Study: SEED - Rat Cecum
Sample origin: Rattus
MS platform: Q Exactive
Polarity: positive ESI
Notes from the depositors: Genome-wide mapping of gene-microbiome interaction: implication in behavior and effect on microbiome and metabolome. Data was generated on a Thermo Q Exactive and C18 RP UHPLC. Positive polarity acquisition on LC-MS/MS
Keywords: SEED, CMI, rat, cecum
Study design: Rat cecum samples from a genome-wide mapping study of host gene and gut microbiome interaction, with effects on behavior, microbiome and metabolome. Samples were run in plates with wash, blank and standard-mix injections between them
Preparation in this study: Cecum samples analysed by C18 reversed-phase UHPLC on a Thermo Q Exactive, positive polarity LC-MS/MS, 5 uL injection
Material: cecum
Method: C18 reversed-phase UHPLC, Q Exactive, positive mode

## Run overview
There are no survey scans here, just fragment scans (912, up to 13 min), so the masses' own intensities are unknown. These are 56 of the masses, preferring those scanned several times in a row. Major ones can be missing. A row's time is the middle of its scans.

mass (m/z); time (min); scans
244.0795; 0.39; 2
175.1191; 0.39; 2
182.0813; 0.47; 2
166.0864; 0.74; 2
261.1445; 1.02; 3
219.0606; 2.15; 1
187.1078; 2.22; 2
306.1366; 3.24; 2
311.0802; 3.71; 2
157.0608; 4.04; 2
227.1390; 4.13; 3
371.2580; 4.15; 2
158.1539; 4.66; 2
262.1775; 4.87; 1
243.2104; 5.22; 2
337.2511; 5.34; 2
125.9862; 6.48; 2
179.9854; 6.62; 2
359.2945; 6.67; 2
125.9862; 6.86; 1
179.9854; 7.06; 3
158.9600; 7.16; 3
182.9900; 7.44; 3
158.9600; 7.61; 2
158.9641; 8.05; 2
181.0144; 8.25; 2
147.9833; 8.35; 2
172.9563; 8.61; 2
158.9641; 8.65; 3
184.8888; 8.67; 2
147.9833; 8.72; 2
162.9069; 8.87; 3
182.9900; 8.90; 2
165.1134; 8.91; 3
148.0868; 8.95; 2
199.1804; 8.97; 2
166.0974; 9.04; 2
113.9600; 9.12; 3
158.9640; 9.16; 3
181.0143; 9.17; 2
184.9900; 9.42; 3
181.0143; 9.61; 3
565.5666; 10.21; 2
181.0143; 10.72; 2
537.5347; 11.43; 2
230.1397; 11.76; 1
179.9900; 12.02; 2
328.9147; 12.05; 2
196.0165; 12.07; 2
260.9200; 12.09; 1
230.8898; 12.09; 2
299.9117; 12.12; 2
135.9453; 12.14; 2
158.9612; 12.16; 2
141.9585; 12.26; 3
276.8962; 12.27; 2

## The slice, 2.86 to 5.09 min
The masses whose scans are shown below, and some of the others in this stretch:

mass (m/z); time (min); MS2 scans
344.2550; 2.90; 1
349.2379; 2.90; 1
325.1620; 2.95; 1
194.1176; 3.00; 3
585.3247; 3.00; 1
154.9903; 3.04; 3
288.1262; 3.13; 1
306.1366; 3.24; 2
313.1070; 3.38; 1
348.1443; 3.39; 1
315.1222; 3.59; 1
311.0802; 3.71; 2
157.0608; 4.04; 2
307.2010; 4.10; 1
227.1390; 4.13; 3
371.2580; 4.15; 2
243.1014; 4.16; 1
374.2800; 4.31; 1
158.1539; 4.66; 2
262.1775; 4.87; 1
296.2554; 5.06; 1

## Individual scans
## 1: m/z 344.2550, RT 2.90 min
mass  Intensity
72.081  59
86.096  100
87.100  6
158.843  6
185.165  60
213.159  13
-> Assigned ions: 185.165 C10H21N2O+, 86.096 C5H12N+, 72.081 C4H10N+. Ion C17H34N3O4+, likely [M+H]+ of C17H33N3O4; structure open. (p = 0.98). Likely class: Polypeptides.
Chance of each structure for C17H33N3O4 [M+H]+: Val-Ile-Ile, CCC(C)C(NC(=O)C(NC(=O)C(N)C(C)C)C(C)CC)C(=O)O, p=0.06; Val-Ile-Leu, CCC(C)C(NC(=O)C(N)C(C)C)C(=O)NC(CC(C)C)C(=O)O, p=0.04; Val-Leu-Ile, CCC(C)C(NC(=O)C(CC(C)C)NC(=O)C(N)C(C)C)C(=O)O, p=0.03; other, p=0.87

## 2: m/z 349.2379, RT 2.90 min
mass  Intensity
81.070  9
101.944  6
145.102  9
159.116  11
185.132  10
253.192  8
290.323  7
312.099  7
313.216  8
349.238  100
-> Fragment formulas: 185.132 C14H17+, 159.116 C12H15+. Best ion formula, uncertain: C21H33O4+. (p = 0.50).
Chance of each structure: CC(=O)C1(O)CCC2C3CCC4CC(=O)CCC4(C)C3C(O)CC21C as [M+H]+, p=0.16; CC12CCC(O)CC1CCC1C2C(O)CC2(C)C1CCC2(O)C(=O)CO as [M+H-H2O]+, p=0.05; CC(=O)OC1CCC2(C)C3CCC4(C)C(=O)CCC4C3CCC2(O)C1 as [M+H]+, p=0.04; CC(=O)OC1CCC2(C)C(CCC3C4CCC(=O)C4(C)CC(O)C32)C1 as [M+H]+, p=0.03; other, p=0.72

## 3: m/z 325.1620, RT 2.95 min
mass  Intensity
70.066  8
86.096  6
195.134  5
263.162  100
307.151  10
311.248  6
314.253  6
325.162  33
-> Composition C15H26NaO6+; not identified further. A better scan would help confirm this. (p = 0.94)

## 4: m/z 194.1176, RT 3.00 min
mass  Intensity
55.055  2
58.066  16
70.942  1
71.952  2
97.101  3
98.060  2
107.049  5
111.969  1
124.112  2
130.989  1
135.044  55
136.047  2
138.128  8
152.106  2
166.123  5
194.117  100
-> Fragment formulas: 135.044 C8H7O2+, 58.066 C3H8N+. [M]+ of C11H16NO2; best candidate, uncertain: (4-carboxyphenyl)methyl-trimethylazanium, C[N+](C)(C)Cc1ccc(C(=O)O)cc1. (p = 0.55).
Chance of each structure for C11H16NO2 [M]+: (4-carboxyphenyl)methyl-trimethylazanium, C[N+](C)(C)Cc1ccc(C(=O)O)cc1, p=0.55; (3-carboxyphenyl)methyl-trimethylazanium, C[N+](C)(C)Cc1cccc(C(=O)O)c1, p=0.06; other, p=0.39

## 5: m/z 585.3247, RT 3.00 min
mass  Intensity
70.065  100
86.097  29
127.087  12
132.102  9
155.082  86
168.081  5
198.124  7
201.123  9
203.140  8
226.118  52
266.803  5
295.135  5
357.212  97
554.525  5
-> Assigned ions: 226.118 C10H16N3O3+, 155.082 C7H11N2O2+, 70.065 C4H8N+. Ion C26H45N6O9+, likely [M+H]+ of C26H44N6O9; structure open. (p = 0.89)

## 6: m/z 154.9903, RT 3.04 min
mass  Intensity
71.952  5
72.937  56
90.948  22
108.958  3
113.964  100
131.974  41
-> Reads as inorganic or metal-containing ion. (p = 0.80)

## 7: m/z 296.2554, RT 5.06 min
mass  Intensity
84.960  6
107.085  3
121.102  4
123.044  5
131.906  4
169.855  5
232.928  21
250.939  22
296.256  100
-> Best ion formula, uncertain: C16H35NNaO2+. This ion alone may not settle the call.

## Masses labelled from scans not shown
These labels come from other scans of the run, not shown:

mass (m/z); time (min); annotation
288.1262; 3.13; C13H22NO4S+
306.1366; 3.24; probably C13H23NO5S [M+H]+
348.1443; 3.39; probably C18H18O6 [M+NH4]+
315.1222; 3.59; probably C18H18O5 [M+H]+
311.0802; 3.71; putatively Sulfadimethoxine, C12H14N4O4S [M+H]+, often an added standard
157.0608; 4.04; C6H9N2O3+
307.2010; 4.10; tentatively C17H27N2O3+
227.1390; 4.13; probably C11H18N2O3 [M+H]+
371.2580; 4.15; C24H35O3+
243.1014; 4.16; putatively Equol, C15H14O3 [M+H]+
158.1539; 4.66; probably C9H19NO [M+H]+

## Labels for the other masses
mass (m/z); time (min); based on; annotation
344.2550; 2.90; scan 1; probably C17H33N3O4 [M+H]+
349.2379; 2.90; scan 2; tentatively C21H33O4+
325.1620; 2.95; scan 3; probably C15H26NaO6+
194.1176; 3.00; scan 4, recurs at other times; tentatively (4-carboxyphenyl)methyl-trimethylazanium, C11H16NO2 [M]+, usually a lab contaminant (perhaps background, or a peak's tail)
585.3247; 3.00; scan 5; probably C26H44N6O9 [M+H]+
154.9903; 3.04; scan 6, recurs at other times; probably an inorganic or metal-containing ion (perhaps background, or a peak's tail)
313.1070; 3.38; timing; probably [M+H-H2O]+ of the molecule that gives 348.1443 (C18H18O6)
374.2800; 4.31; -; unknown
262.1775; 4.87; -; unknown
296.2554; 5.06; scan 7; tentatively C16H35NNaO2+

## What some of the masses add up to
- At 3.39 min, 2 masses probably come from one molecule, C18H18O6: 348.1443 [M+NH4]+ and 313.1070 [M+H-H2O]+.